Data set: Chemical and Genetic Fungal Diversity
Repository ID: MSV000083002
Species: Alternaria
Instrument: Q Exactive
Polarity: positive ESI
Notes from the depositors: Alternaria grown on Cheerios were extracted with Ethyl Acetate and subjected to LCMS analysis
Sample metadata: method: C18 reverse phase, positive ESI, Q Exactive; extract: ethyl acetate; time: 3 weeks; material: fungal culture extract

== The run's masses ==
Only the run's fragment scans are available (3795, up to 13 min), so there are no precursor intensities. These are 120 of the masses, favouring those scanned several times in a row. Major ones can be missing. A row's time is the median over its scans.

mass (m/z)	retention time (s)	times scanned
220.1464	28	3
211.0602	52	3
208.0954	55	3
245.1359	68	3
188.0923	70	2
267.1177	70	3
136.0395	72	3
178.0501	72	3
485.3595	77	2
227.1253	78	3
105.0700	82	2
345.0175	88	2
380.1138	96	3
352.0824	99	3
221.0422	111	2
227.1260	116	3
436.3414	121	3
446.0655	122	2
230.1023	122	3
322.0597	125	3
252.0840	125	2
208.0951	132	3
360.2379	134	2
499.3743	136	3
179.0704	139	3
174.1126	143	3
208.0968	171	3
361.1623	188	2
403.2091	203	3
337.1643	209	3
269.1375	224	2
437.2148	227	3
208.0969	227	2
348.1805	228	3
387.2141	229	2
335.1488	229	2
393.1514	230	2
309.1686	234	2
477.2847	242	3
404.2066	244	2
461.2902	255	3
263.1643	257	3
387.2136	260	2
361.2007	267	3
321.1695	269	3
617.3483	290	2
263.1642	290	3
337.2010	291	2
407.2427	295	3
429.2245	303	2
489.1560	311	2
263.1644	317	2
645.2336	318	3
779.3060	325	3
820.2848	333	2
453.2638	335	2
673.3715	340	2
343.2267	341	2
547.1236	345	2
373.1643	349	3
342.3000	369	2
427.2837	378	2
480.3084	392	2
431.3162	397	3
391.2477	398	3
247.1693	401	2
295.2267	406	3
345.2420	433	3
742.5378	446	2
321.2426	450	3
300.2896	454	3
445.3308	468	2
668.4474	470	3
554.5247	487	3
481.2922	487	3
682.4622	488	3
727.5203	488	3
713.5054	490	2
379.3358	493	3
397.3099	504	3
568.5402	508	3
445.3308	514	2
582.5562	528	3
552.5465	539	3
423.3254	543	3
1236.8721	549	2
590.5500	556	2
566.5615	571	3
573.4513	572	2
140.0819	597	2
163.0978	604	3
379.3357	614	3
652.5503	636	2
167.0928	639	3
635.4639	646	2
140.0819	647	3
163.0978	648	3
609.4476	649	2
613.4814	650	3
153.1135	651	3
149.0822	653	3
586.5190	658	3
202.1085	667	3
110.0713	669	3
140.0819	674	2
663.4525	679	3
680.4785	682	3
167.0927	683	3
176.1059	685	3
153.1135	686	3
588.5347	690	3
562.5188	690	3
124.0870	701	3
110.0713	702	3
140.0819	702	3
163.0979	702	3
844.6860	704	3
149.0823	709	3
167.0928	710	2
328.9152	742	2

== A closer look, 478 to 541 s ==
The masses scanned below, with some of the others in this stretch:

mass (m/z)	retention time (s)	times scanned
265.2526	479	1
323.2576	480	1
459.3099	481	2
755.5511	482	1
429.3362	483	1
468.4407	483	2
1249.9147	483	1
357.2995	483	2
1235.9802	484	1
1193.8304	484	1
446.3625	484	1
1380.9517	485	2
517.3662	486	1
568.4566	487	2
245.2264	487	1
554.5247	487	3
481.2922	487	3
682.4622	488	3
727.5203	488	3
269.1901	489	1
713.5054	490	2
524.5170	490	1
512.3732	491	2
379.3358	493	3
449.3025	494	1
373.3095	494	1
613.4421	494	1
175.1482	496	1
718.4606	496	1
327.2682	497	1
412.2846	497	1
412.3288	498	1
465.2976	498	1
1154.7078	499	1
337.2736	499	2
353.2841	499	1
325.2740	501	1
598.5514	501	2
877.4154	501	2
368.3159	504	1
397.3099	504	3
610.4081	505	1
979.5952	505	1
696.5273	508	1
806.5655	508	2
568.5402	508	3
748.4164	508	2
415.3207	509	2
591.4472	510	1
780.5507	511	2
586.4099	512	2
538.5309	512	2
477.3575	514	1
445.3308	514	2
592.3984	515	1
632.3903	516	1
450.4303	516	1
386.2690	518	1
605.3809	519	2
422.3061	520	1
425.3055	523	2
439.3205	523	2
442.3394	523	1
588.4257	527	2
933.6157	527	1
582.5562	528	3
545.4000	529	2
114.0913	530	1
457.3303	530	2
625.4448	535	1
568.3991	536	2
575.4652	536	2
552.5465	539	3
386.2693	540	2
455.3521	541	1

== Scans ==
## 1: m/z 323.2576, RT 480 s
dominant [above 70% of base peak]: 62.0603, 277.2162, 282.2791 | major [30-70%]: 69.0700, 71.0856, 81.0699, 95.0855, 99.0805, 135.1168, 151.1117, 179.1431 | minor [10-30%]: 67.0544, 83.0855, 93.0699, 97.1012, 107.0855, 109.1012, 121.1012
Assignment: Likely formula C20H34O3 ([M+H]+, ion C20H35O3+).
Peak formulas, by exact mass: 277.2162: C18H29O2+; 179.1431: C12H19O+; 151.1117: C10H15O+; 135.1168: C10H15+; 109.1012: C8H13+; 107.0855: C8H11+; 99.0805: C6H11O+; 97.1012: C7H13+; 95.0855: C7H11+; 93.0699: C7H9+; 83.0855: C6H11+; 81.0699: C6H9+; 71.0856: C5H11+; 69.0700: C5H9+; 67.0544: C5H7+

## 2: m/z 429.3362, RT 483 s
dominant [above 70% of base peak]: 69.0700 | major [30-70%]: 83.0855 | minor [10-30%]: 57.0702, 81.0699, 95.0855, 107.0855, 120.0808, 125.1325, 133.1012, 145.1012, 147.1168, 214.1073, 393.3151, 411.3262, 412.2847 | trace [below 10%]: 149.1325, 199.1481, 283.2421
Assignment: Level 3: C28H44O3 | [M+H]+ | Ergosterol peroxide or isomer | CC(C)C(C)C=CC(C)C1CCC2C1(C)CCC1C23C=CC2(CC(O)CCC12C)OO3. Compound class: Lipids and lipid-like molecules / Steroids and steroid derivatives.
Peak formulas, by exact mass: 411.3262: C28H43O2+; 393.3151: C28H41O+; 199.1481: C15H19+; 149.1325: C11H17+; 147.1168: C11H15+; 145.1012: C11H13+; 133.1012: C10H13+; 125.1325: C9H17+; 107.0855: C8H11+; 95.0855: C7H11+; 83.0855: C6H11+; 81.0699: C6H9+; 69.0700: C5H9+; 57.0702: C4H9+

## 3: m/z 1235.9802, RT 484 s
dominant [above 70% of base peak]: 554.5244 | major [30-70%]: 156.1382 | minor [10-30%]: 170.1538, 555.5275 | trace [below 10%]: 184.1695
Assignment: Fragments with one fitting formula: 170.1538 C10H20NO+, 156.1382 C9H18NO+. No confident formula. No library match.

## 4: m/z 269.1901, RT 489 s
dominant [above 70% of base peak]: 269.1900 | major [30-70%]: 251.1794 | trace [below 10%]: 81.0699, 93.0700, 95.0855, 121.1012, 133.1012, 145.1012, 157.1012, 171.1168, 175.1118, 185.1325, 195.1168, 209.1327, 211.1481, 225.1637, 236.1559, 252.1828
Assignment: The ion is C19H25O+. Class: Steroids and steroid derivatives.
Peak formulas, by exact mass: 269.1900: precursor; 251.1794: C19H23+; 236.1559: C18H20+•; 225.1637: C17H21+; 211.1481: C16H19+; 209.1327: C16H17+; 195.1168: C15H15+; 185.1325: C14H17+; 175.1118: C12H15O+; 171.1168: C13H15+; 157.1012: C12H13+; 145.1012: C11H13+; 133.1012: C10H13+; 95.0855: C7H11+; 93.0700: C7H9+; 81.0699: C6H9+

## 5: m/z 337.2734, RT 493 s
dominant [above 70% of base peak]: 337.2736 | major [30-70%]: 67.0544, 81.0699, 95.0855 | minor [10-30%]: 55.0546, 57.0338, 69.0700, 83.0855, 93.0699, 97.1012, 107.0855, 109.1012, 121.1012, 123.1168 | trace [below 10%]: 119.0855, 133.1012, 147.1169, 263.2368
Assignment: A weak lead: MG 18:2, C21H38O4, [M+H-H2O]+.
Peak formulas, by exact mass: 337.2736: precursor; 263.2368: C18H31O+; 147.1169: C11H15+; 133.1012: C10H13+; 123.1168: C9H15+; 119.0855: C9H11+; 109.1012: C8H13+; 107.0855: C8H11+; 97.1012: C7H13+; 95.0855: C7H11+; 93.0699: C7H9+; 83.0855: C6H11+; 81.0699: C6H9+; 69.0700: C5H9+; 67.0544: C5H7+; 57.0338: C3H5O+; 55.0546: C4H7+

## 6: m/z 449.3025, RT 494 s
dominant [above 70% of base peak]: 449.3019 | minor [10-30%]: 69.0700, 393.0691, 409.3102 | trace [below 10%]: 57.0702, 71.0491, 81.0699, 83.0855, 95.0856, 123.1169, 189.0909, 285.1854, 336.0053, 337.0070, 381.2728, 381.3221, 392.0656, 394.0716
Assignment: Tentative composition C28H42NaO3+.
Peak formulas, by exact mass: 449.3019: precursor; 409.3102: C28H41O2+; 285.1854: C19H25O2+; 189.0909: C12H13O2+; 123.1169: C9H15+; 95.0856: C7H11+; 83.0855: C6H11+; 81.0699: C6H9+; 71.0491: C4H7O+; 69.0700: C5H9+; 57.0702: C4H9+

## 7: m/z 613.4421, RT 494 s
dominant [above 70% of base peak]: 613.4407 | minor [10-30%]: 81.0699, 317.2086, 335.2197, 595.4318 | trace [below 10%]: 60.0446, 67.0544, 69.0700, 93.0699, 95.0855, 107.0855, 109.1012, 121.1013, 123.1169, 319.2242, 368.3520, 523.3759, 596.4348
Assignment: Mass differences fit H2O to 595.4318. Fragments with one fitting formula: 123.1169 C9H15+, 109.1012 C8H13+, 107.0855 C8H11+, 95.0855 C7H11+, 93.0699 C7H9+, 81.0699 C6H9+, 69.0700 C5H9+, 67.0544 C5H7+, 60.0446 C2H6NO+. No confident formula. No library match.

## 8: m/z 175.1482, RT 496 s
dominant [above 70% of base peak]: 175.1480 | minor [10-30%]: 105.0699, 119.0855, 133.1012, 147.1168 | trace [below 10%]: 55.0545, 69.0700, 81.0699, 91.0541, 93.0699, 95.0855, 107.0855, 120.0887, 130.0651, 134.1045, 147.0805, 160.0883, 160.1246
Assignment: The ion is C13H19+.
Peak formulas, by exact mass: 175.1480: precursor; 147.1168: C11H15+; 133.1012: C10H13+; 119.0855: C9H11+; 107.0855: C8H11+; 105.0699: C8H9+; 95.0855: C7H11+; 93.0699: C7H9+; 91.0541: C7H7+; 81.0699: C6H9+; 69.0700: C5H9+; 55.0545: C4H7+
Candidates for C13H20O [M+H-H2O]+, with the chance of each: 2,5,5-trimethyl-1,3,6,7-tetrahydronaphthalen-2-ol, CC1(O)CC=C2C(=CCCC2(C)C)C1 0.12; CC1=CC2=CC(O)CC(C)(C)C2CC1 (in silico) 0.03; not listed 0.85

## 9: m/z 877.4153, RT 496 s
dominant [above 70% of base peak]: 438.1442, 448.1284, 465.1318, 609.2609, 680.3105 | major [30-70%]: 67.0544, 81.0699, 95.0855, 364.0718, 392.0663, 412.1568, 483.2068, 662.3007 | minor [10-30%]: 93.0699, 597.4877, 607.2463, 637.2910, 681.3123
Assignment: Fragments with one fitting formula: 95.0855 C7H11+, 93.0699 C7H9+, 81.0699 C6H9+, 67.0544 C5H7+. No confident formula. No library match.

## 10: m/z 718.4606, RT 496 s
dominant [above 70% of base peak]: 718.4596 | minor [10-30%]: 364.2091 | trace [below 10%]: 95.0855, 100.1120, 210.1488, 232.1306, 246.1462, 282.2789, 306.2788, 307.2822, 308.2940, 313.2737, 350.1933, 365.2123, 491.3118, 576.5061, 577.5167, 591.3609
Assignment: Likely formula C37H65N3O9 ([M+Na]+, ion C37H65N3NaO9+). Class: Peptidomimetics.
Peak formulas, by exact mass: 718.4596: precursor; 591.3609: C30H52N2NaO8+; 491.3118: C27H43N2O6+; 313.2737: C19H37O3+; 308.2940: C20H38NO+; 306.2788: C20H36NO+; 282.2789: C18H36NO+; 246.1462: C13H21NNaO2+; 232.1306: C12H19NNaO2+; 210.1488: C12H20NO2+; 100.1120: C6H14N+; 95.0855: C7H11+

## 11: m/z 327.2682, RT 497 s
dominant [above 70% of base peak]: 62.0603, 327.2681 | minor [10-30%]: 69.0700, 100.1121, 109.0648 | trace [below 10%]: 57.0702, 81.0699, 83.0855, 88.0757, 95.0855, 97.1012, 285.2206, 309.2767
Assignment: Fragments with one fitting formula: 109.0648 C7H9O+, 100.1121 C6H14N+, 95.0855 C7H11+, 88.0757 C4H10NO+, 83.0855 C6H11+, 81.0699 C6H9+, 69.0700 C5H9+, 62.0603 C2H8NO+. No confident formula. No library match.

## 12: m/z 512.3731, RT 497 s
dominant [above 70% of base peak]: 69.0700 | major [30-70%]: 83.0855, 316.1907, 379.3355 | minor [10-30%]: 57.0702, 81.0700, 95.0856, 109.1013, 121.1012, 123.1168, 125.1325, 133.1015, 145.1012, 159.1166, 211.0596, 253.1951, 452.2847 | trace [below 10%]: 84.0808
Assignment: The ion is C32H50NO4+. Class: Steroids and steroid derivatives.
Peak formulas, by exact mass: 379.3355: C28H43+; 316.1907: C19H26NO3+; 253.1951: C19H25+; 159.1166: C12H15+; 145.1012: C11H13+; 133.1015: C10H13+; 125.1325: C9H17+; 123.1168: C9H15+; 109.1013: C8H13+; 95.0856: C7H11+; 84.0808: C5H10N+; 83.0855: C6H11+; 81.0700: C6H9+; 69.0700: C5H9+; 57.0702: C4H9+

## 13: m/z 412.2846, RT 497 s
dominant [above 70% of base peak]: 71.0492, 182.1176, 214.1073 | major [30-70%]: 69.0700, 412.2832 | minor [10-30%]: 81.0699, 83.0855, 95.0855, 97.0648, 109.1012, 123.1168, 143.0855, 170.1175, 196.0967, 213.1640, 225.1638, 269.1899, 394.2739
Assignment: Tentative composition C26H38NO3+.
Peak formulas, by exact mass: 412.2832: precursor; 394.2739: C26H36NO2+; 269.1899: C19H25O+; 225.1638: C17H21+; 213.1640: C16H21+; 196.0967: C10H14NO3+; 182.1176: C10H16NO2+; 170.1175: C9H16NO2+; 143.0855: C11H11+; 123.1168: C9H15+; 109.1012: C8H13+; 97.0648: C6H9O+; 95.0855: C7H11+; 83.0855: C6H11+; 81.0699: C6H9+; 71.0492: C4H7O+; 69.0700: C5H9+

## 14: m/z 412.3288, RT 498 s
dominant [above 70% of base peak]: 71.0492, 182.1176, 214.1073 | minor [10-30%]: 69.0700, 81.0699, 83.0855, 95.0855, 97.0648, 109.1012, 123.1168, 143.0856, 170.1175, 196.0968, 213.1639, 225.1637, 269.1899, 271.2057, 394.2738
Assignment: Fragments with one fitting formula: 170.1175 C9H16NO2+, 143.0856 C11H11+, 123.1168 C9H15+, 109.1012 C8H13+, 97.0648 C6H9O+, 95.0855 C7H11+, 83.0855 C6H11+, 81.0699 C6H9+, 71.0492 C4H7O+, 69.0700 C5H9+. No confident formula. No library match.

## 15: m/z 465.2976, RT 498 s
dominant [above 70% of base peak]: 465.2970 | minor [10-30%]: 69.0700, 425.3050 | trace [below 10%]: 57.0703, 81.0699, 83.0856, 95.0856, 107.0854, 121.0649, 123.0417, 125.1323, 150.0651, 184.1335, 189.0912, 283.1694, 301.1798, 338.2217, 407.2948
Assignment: Likely formula C28H42O4 ([M+Na]+, ion C28H42NaO4+).
Peak formulas, by exact mass: 465.2970: precursor; 425.3050: C28H41O3+; 407.2948: C28H39O2+; 338.2217: C21H31NaO2+•; 301.1798: C19H25O3+; 283.1694: C19H23O2+; 189.0912: C12H13O2+; 125.1323: C9H17+; 123.0417: C5H8NaO2+; 121.0649: C8H9O+; 107.0854: C8H11+; 95.0856: C7H11+; 83.0856: C6H11+; 81.0699: C6H9+; 69.0700: C5H9+; 57.0703: C4H9+

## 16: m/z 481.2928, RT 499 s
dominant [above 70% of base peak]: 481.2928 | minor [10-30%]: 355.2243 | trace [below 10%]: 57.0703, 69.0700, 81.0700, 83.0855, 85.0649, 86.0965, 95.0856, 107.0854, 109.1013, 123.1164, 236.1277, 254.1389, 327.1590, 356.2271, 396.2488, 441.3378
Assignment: Fragments with one fitting formula: 123.1164 C9H15+, 109.1013 C8H13+, 107.0854 C8H11+, 95.0856 C7H11+, 86.0965 C5H12N+, 85.0649 C5H9O+, 83.0855 C6H11+, 81.0700 C6H9+, 69.0700 C5H9+, 57.0703 C4H9+. No confident formula. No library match.

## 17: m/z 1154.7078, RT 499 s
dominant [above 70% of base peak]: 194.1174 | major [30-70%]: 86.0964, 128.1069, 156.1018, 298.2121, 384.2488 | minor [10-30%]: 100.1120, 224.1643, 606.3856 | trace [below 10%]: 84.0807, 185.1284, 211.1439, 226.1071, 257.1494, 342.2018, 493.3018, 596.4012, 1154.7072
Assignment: Tentatively Clavariopsin G, CCC(C)C1C(=O)N(C)C(CC(C)C)C(=O)NCC(=O)N(C)C(C(C)C)C(=O)NC(Cc2ccc(OC)cc2)C(=O)OC(C(C)C)C(=O)N2CCCCC2C(=O)N(C)C(C(C)C)C(=O)NC(C(C)C)C(=O)N(C)C(CC(=O)O)C(=O)N1C or a related isomer (C59H95N9O14, [M+H]+). Class: Peptidomimetics.
Peak formulas, by exact mass: 1154.7072: precursor; 384.2488: C19H34N3O5+; 342.2018: C16H28N3O5+; 298.2121: C15H28N3O3+; 257.1494: C12H21N2O4+; 226.1071: C11H16NO4+; 224.1643: C13H22NO2+; 211.1439: C11H19N2O2+; 194.1174: C11H16NO2+; 185.1284: C9H17N2O2+; 156.1018: C8H14NO2+; 128.1069: C7H14NO+; 100.1120: C6H14N+; 86.0964: C5H12N+; 84.0807: C5H10N+

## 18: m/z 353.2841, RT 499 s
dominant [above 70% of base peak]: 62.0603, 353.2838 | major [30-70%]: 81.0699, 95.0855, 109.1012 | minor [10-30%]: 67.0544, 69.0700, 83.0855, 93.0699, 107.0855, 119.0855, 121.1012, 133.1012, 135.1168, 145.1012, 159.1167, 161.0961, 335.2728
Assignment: Tentative composition C25H37O+. This ion alone may not settle the call.
Peak formulas, by exact mass: 353.2838: precursor; 335.2728: C25H35+; 161.0961: C11H13O+; 159.1167: C12H15+; 145.1012: C11H13+; 135.1168: C10H15+; 133.1012: C10H13+; 119.0855: C9H11+; 109.1012: C8H13+; 107.0855: C8H11+; 95.0855: C7H11+; 93.0699: C7H9+; 83.0855: C6H11+; 81.0699: C6H9+; 69.0700: C5H9+; 67.0544: C5H7+

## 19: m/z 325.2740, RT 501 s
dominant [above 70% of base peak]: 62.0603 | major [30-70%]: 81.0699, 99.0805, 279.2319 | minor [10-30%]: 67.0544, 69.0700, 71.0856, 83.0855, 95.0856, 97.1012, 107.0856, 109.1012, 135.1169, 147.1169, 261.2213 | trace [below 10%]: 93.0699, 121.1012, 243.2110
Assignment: The ion is C20H37O3+. Class: Fatty Acyls.
Peak formulas, by exact mass: 279.2319: C18H31O2+; 261.2213: C18H29O+; 243.2110: C18H27+; 147.1169: C11H15+; 135.1169: C10H15+; 109.1012: C8H13+; 107.0856: C8H11+; 99.0805: C6H11O+; 97.1012: C7H13+; 95.0856: C7H11+; 93.0699: C7H9+; 83.0855: C6H11+; 81.0699: C6H9+; 71.0856: C5H11+; 69.0700: C5H9+; 67.0544: C5H7+

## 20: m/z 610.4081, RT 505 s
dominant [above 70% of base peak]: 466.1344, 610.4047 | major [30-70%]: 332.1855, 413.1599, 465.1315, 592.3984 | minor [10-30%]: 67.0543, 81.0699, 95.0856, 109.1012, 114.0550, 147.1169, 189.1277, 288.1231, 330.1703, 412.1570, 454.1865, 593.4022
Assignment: Mass differences fit H2O to 592.3984. Fragments with one fitting formula: 147.1169 C11H15+, 114.0550 C5H8NO2+, 109.1012 C8H13+, 95.0856 C7H11+, 81.0699 C6H9+, 67.0543 C5H7+. No confident formula. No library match.

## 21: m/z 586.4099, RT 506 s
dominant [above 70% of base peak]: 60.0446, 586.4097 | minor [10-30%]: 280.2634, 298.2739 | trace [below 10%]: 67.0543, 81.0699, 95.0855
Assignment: The ion is C35H56NO6+.
Peak formulas, by exact mass: 586.4097: precursor; 298.2739: C18H36NO2+; 280.2634: C18H34NO+; 95.0855: C7H11+; 81.0699: C6H9+; 67.0543: C5H7+; 60.0446: C2H6NO+

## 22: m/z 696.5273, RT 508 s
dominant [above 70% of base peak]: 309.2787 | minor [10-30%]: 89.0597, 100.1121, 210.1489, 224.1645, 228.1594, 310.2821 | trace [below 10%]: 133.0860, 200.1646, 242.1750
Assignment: The ion is C36H74NO11+. Class: Fatty Acyls.
Peak formulas, by exact mass: 309.2787: C20H37O2+; 242.1750: C13H24NO3+; 228.1594: C12H22NO3+; 224.1645: C13H22NO2+; 210.1489: C12H20NO2+; 200.1646: C11H22NO2+; 133.0860: C6H13O3+; 89.0597: C4H9O2+

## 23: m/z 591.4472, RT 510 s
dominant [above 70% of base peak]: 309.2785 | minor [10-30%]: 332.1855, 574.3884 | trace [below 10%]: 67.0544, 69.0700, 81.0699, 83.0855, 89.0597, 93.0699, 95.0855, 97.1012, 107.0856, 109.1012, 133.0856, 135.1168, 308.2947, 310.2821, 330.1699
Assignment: Likely formula C32H62O9 ([M+H]+, ion C32H63O9+).
Peak formulas, by exact mass: 309.2785: C20H37O2+; 135.1168: C10H15+; 109.1012: C8H13+; 107.0856: C8H11+; 97.1012: C7H13+; 95.0855: C7H11+; 93.0699: C7H9+; 83.0855: C6H11+; 81.0699: C6H9+; 69.0700: C5H9+; 67.0544: C5H7+
Candidates for C32H62O9 [M+H]+, with the chance of each: CCCCCCCCC=CCCCCCCCC(=O)OCCOCCOCCOCCOCCOCCOCCO (in silico) 0.20; not listed 0.80

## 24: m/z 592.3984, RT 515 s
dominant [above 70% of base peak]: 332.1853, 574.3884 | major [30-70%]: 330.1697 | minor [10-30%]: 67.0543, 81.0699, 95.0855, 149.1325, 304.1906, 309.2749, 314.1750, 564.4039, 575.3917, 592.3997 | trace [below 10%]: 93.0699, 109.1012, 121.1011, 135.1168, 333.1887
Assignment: Mass differences fit H2O to 574.3884, CO to 564.4039. Candidate ion formulas, none certain: C37H54NO5+ 0.88. Assuming C37H54NO5+: assigned product ions: 574.3884 C37H52NO4+, 564.4039 C36H54NO4+, 332.1853 C19H26NO4+, 330.1697 C19H24NO4+, 314.1750 C19H24NO3+, 304.1906 C18H26NO3+, 149.1325 C11H17+, 135.1168 C10H15+, 109.1012 C8H13+, 95.0855 C7H11+, 93.0699 C7H9+, 81.0699 C6H9+, 67.0543 C5H7+. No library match.

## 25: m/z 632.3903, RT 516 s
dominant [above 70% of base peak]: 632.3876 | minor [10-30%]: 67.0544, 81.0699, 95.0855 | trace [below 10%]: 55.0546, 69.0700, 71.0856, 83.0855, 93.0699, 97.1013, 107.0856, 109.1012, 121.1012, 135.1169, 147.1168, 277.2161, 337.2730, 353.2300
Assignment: Candidate ion formulas, none certain: C34H54N3O8+ 0.64. Assuming C34H54N3O8+: assigned ions: 337.2730 C21H37O3+, 277.2161 C18H29O2+, 147.1168 C11H15+, 135.1169 C10H15+, 109.1012 C8H13+, 107.0856 C8H11+, 97.1013 C7H13+, 95.0855 C7H11+, 93.0699 C7H9+, 83.0855 C6H11+, 81.0699 C6H9+, 71.0856 C5H11+, 69.0700 C5H9+, 67.0544 C5H7+, 55.0546 C4H7+. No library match.

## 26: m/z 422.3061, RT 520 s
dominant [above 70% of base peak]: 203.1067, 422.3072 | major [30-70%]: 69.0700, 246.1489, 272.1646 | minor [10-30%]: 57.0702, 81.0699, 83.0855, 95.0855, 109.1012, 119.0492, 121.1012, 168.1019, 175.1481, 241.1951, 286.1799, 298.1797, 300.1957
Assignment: Tentative composition C28H40NO2+.
Peak formulas, by exact mass: 422.3072: precursor; 300.1957: C19H26NO2+; 298.1797: C19H24NO2+; 286.1799: C18H24NO2+; 272.1646: C17H22NO2+; 246.1489: C15H20NO2+; 241.1951: C18H25+; 203.1067: C13H15O2+; 175.1481: C13H19+; 168.1019: C9H14NO2+; 119.0492: C8H7O+; 109.1012: C8H13+; 95.0855: C7H11+; 83.0855: C6H11+; 81.0699: C6H9+; 69.0700: C5H9+; 57.0702: C4H9+

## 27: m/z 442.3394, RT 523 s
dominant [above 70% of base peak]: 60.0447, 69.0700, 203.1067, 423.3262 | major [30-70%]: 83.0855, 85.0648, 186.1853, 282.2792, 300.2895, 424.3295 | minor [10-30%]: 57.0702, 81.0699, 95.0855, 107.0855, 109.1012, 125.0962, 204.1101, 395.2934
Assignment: Tentative composition C29H45O3+. The selected precursor is its M+1 isotope peak.

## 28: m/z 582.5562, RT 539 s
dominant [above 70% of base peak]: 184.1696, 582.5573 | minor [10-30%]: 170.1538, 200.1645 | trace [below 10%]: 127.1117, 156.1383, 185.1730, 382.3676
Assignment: Tentative composition C35H72N3O3+.
Peak formulas, by exact mass: 582.5573: precursor; 382.3676: C24H48NO2+; 200.1645: C11H22NO2+; 184.1696: C11H22NO+; 170.1538: C10H20NO+; 156.1383: C9H18NO+; 127.1117: C8H15O+

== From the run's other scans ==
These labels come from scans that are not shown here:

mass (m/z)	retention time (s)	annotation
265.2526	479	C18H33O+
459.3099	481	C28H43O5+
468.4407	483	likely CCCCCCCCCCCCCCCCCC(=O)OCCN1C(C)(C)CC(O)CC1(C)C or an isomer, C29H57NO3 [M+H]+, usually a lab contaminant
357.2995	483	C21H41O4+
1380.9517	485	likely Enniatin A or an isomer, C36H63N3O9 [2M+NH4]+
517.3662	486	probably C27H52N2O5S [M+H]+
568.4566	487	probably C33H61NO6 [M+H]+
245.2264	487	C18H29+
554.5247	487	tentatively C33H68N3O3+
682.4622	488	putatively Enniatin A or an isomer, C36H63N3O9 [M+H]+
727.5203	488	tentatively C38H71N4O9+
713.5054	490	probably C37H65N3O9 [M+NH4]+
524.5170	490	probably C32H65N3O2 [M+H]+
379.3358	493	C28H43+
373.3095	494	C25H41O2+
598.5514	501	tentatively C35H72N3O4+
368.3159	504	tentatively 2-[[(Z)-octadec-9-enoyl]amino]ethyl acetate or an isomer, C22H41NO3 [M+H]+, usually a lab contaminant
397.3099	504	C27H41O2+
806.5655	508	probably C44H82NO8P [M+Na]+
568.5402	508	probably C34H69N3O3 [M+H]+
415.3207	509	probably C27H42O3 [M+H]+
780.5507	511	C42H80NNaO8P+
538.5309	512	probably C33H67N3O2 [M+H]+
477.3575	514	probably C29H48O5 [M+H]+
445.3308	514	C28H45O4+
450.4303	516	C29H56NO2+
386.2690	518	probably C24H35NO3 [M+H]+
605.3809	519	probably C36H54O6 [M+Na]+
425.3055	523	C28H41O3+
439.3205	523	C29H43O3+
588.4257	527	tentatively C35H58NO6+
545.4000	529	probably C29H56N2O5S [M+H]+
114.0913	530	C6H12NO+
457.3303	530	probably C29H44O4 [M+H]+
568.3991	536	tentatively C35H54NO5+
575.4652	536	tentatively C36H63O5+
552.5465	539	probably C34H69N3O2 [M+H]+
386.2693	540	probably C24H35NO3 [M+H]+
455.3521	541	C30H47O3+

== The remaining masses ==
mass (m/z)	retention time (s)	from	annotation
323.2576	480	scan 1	probably C20H34O3 [M+H]+
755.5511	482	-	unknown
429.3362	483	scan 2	tentatively Ergosterol peroxide or an isomer, C28H44O3 [M+H]+
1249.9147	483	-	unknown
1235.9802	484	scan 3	unknown
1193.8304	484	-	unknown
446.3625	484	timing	probably [M+NH4]+ of the molecule that gives 429.3362 (tentatively Ergosterol peroxide or an isomer)
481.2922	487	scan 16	unknown
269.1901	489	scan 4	C19H25O+
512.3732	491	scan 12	C32H50NO4+
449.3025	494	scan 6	tentatively C28H42NaO3+
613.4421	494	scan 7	unknown
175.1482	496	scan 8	C13H19+
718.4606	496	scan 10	probably C37H65N3O9 [M+Na]+
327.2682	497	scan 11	unknown
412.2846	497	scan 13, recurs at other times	tentatively C26H38NO3+ (perhaps background, or a peak's tail)
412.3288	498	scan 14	unknown
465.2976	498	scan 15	probably C28H42O4 [M+Na]+
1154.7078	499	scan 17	tentatively Clavariopsin G or an isomer, C59H95N9O14 [M+H]+
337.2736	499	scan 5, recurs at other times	tentatively MG 18:2, C21H38O4 [M+H-H2O]+ (perhaps background, or a peak's tail)
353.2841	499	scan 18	tentatively C25H37O+
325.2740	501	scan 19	C20H37O3+
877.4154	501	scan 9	unknown
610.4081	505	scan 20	unknown
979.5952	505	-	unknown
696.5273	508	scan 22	C36H74NO11+
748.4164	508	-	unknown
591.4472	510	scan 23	probably C32H62O9 [M+H]+
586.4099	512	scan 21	C35H56NO6+
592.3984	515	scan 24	unknown
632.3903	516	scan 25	unknown
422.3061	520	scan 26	tentatively C28H40NO2+
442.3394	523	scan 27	perhaps an isotope peak of C29H45O3+
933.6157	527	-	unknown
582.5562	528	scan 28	tentatively C35H72N3O3+
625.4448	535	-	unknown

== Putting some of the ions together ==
- At 483 s, 2 masses probably come from one molecule, tentatively Ergosterol peroxide or an isomer (C28H44O3): 429.3362 [M+H]+ and 446.3625 [M+NH4]+.